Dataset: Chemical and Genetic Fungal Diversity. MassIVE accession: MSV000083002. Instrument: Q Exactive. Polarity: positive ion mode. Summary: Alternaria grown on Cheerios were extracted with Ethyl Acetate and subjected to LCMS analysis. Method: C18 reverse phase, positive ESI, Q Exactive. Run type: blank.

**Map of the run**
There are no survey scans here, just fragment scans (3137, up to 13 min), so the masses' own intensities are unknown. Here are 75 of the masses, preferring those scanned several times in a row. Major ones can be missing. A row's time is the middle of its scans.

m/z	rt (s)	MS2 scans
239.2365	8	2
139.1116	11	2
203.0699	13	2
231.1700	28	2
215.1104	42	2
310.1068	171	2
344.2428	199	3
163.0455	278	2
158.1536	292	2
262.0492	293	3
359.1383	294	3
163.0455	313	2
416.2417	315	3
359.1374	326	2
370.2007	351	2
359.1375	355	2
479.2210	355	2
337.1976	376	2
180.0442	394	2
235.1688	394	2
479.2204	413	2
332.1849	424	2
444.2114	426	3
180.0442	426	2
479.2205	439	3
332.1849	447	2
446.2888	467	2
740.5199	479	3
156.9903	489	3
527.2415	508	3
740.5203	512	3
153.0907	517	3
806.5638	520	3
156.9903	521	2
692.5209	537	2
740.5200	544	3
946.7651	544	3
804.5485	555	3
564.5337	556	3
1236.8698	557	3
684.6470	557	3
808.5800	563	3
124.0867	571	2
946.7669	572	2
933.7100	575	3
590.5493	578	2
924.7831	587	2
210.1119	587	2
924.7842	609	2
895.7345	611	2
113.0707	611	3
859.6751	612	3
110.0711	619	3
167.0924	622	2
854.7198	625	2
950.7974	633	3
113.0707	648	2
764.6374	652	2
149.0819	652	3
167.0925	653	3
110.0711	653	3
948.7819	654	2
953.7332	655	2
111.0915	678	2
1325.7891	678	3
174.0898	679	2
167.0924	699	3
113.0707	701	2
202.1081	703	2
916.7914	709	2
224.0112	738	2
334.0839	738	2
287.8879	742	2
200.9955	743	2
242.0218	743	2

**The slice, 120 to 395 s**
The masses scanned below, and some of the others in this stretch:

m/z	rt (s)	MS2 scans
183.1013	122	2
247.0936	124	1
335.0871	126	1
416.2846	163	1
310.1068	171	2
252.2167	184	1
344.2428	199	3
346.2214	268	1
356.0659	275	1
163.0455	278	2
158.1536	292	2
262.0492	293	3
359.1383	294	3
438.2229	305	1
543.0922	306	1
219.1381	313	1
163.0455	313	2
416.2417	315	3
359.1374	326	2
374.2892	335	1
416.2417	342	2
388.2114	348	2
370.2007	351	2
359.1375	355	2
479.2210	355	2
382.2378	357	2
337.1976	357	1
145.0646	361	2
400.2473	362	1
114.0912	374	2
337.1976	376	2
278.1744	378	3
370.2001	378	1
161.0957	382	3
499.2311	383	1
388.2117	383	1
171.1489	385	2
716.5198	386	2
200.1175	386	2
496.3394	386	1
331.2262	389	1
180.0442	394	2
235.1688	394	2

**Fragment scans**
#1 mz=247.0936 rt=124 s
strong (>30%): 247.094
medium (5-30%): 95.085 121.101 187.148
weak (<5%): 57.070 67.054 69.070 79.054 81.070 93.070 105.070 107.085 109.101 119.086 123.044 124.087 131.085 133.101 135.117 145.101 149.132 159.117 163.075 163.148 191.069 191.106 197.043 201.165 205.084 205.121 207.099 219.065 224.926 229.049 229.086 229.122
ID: Fragments: 121.101 C9H13+, 95.085 C7H11+. Ion C12H16NaO4+, likely [M+Na]+ of C12H16O4; structure open. Confidence 0.80.

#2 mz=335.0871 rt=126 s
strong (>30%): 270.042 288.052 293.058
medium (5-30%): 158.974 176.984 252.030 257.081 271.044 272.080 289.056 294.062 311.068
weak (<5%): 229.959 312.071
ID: Probably not a sample metabolite as such: calcium adduct ion, CaC11H21NO8+. Confidence 0.54.

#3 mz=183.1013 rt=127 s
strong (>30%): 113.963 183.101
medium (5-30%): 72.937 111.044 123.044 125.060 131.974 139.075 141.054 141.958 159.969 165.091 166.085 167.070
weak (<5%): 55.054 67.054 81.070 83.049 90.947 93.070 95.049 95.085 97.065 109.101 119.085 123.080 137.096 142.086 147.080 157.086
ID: Fragments: 167.070 C9H11O3+, 139.075 C8H11O2+, 125.060 C7H9O2+, 123.044 C7H7O2+. Ion C10H15O3+, likely [M+H]+ of C10H14O3; structure open.

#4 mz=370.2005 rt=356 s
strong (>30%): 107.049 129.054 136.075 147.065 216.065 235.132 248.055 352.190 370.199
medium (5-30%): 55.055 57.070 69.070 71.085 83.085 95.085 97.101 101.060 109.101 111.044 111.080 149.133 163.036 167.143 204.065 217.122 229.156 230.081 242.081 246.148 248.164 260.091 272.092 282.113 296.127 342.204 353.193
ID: Fragments: 352.190 C22H26NO3+, 147.065 C6H11O4+, 129.054 C6H9O3+, 107.049 C7H7O+. Ion formula C22H28NO4+; adduct and structure open. Confidence 0.99.

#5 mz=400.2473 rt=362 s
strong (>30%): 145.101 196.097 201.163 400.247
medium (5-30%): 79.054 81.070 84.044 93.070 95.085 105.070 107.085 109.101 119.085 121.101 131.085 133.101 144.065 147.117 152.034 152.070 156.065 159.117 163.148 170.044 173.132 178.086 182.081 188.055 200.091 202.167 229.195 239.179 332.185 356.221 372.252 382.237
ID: C24H33NO4, [M+H]+: Altersetin or an isomer (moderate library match). CC=CC=CC1C=CC2CC(C)CCC2C1(C)C(O)=C1C(=O)C(C(C)O)N=C1O The spectrum does not separate it from CC=CC=CC1C=CC2CC(C)CCC2C1(C)C(=O)c1c(O)[nH]c(C(C)O)c1O. Compound class: Organoheterocyclic compounds / Pyrrolines.

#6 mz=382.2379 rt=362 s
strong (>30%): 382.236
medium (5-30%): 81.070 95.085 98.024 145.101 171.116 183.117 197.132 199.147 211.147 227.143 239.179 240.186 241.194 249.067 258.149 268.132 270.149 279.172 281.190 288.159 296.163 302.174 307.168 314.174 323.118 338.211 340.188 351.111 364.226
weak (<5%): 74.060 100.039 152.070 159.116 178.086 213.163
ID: Peaks explained: 338.211 C22H28NO2+, 314.174 C19H24NO3+. Ion formula C24H32NO3+; adduct and structure open. Confidence 1.00.

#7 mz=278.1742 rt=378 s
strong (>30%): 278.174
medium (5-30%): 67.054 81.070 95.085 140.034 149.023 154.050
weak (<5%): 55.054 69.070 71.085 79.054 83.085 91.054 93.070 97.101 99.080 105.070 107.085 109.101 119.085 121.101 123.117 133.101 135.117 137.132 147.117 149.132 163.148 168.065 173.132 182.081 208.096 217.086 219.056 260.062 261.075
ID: Assigned product ions: 140.034 C6H6NO3+, 81.070 C6H9+. Ion C16H24NO3+, likely [M+H]+ of C16H23NO3; structure open. Confidence 0.99.
Candidates for C16H23NO3 [M+H]+, with the chance of each: Cordypyridone B, C=CC1(C)CC(C)CC(C)C1c1c(O)ccn(O)c1=O 0.18; CC1CC(C)C2c3c(ccn(O)c3=O)OC(C)C2(C)C1 0.08; Asperpyridone A, COn1ccc2c(c1=O)C1C(C)CC(C)CC1C(C)O2 0.04; Hypocrellutin A, CC1CC(C)C2c3c(ccn(O)c3=O)OC(C)(C1)C2C 0.04; Methyl pyridoxatin, C=CC1CC(C)CC(C)C1c1c(O)ccn(OC)c1=O 0.03; other 0.63

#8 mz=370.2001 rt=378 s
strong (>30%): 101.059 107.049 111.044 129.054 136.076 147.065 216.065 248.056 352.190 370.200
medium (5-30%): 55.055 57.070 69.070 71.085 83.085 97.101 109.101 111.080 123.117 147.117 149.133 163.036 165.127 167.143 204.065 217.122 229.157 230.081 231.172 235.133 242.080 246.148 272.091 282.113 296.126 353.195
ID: Fragments: 352.190 C22H26NO3+, 216.065 C12H10NO3+, 147.065 C6H11O4+, 136.076 C8H10NO+, 129.054 C6H9O3+, 111.044 C6H7O2+. Ion formula C22H28NO4+; adduct and structure open. Confidence 0.99.

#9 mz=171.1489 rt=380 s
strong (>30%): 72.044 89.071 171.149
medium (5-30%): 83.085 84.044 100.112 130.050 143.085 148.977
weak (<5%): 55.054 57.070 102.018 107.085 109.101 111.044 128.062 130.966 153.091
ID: Fragments: 109.101 C8H13+, 100.112 C6H14N+, 89.071 C3H9N2O+, 84.044 C4H6NO+, 83.085 C6H11+, 72.044 C3H6NO+. Ion C9H19N2O+, likely [M+H]+ of C9H18N2O; structure open. Confidence 0.92.
Candidates for C9H18N2O [M+H]+, with the chance of each: 3-Cyclohexyl-1,1-dimethylurea, CN(C)C(=O)NC1CCCCC1 0.14; other 0.86

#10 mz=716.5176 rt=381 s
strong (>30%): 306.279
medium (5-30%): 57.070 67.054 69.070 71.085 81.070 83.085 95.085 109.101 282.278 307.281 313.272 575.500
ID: [M+H]+ of PE 34:2, C39H74NO8P. Confidence 0.93.

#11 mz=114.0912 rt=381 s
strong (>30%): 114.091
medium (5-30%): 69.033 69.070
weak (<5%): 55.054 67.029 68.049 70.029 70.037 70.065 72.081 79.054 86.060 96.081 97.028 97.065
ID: Fragment formulas: 96.081 C6H10N+, 69.070 C5H9+, 69.033 C4H5O+. Ion formula C6H12NO+; adduct and structure open. Confidence 1.00.

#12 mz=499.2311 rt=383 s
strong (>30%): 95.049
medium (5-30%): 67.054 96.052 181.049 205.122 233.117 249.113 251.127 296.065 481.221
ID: Fragment formulas: 251.127 C14H19O4+, 233.117 C14H17O3+, 95.049 C6H7O+. Ion formula C28H35O8+; adduct and structure open. Confidence 1.00.
Candidates for C28H34O8 [M+H]+, with the chance of each: Bisvertinol, CC=CC=CC(=O)C1=C(O)C2(C)C3C(C(=O)C=CC=CC)=C(O)C(C)=C(O)C3(C)OC2(O)C(C)(O)C1 0.21; CC=CC=CC(O)=C1C(=O)C(C)=C(O)C2(C)OC3(O)C(C)(O)CC4=C(OC(C=CC)CC4=O)C3(C)C12 0.08; other 0.71

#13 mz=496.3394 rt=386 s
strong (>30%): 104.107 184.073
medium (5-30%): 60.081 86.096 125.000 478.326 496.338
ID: Assigned ions: 184.073 C5H15NO4P+, 125.000 C2H6O4P+, 104.107 C5H14NO+, 86.096 C5H12N+, 60.081 C3H10N+. lysophosphatidylcholine; LPC 16:0; C24H50NO7P; [M+H]+.

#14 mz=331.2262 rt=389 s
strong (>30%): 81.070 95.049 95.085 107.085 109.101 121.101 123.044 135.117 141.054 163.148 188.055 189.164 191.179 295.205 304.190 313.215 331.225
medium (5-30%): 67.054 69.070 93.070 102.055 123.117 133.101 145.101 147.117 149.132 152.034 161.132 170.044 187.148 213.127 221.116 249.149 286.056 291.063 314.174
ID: Assigned ions: 313.215 C21H29O2+, 295.205 C21H27O+, 163.148 C12H19+, 141.054 C7H9O3+, 123.044 C7H7O2+, 109.101 C8H13+. Ion formula C21H31O3+; adduct and structure open. Confidence 0.97.

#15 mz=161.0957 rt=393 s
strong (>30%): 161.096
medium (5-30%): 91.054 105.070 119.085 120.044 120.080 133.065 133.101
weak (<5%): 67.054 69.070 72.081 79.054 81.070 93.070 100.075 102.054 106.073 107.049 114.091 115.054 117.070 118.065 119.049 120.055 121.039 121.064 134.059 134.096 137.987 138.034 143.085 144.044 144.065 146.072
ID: Fragment formulas: 133.101 C10H13+, 133.065 C9H9O+, 105.070 C8H9+. Precursor ion composition C11H13O+; no structure assigned.

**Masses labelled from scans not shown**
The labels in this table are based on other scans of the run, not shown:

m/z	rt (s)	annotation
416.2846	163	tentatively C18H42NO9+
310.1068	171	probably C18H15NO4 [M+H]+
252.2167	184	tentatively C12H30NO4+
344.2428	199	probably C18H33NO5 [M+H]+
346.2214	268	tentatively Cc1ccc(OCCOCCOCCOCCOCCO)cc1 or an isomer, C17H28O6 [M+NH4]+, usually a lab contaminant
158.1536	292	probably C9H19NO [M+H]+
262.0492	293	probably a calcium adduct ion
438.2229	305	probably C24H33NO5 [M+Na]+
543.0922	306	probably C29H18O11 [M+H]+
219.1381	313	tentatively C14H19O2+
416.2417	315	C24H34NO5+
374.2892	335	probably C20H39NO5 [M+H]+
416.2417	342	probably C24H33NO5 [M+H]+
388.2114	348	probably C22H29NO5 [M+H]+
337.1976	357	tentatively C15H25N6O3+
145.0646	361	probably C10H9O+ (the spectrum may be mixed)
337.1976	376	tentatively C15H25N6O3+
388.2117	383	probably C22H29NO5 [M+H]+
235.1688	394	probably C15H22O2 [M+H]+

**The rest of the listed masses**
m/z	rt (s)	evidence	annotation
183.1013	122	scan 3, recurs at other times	probably C10H14O3 [M+H]+ (perhaps background, or a peak's tail)
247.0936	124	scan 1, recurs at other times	probably C12H16O4 [M+Na]+ (perhaps background, or a peak's tail)
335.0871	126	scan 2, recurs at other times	probably a calcium adduct ion (perhaps background, or a peak's tail)
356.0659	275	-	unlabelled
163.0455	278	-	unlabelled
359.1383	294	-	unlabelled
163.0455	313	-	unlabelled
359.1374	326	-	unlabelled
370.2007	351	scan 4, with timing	probably [M+H-H2O]+ of the molecule that gives 388.2114 (C22H29NO5)
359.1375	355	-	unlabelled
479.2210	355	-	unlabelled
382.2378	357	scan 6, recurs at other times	C24H32NO3+ (perhaps background, or a peak's tail)
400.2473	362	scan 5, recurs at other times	tentatively Altersetin or an isomer, C24H33NO4 [M+H]+ (perhaps background, or a peak's tail)
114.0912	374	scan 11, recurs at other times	C6H12NO+ (perhaps background, or a peak's tail)
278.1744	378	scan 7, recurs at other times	probably C16H23NO3 [M+H]+ (perhaps background, or a peak's tail)
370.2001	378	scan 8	C22H28NO4+
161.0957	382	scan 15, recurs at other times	C11H13O+ (perhaps background, or a peak's tail)
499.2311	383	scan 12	C28H35O8+
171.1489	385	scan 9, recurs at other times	probably C9H18N2O [M+H]+ (perhaps background, or a peak's tail)
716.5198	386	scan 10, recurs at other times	PE 34:2, C39H74NO8P [M+H]+ (perhaps background, or a peak's tail)
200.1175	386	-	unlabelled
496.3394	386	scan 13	LPC 16:0, C24H50NO7P [M+H]+
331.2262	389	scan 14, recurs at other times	C21H31O3+ (perhaps background, or a peak's tail)
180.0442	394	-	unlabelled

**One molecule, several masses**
- At 348 s, 2 masses probably come from one molecule, C22H29NO5: 388.2114 [M+H]+ and 370.2007 [M+H-H2O]+.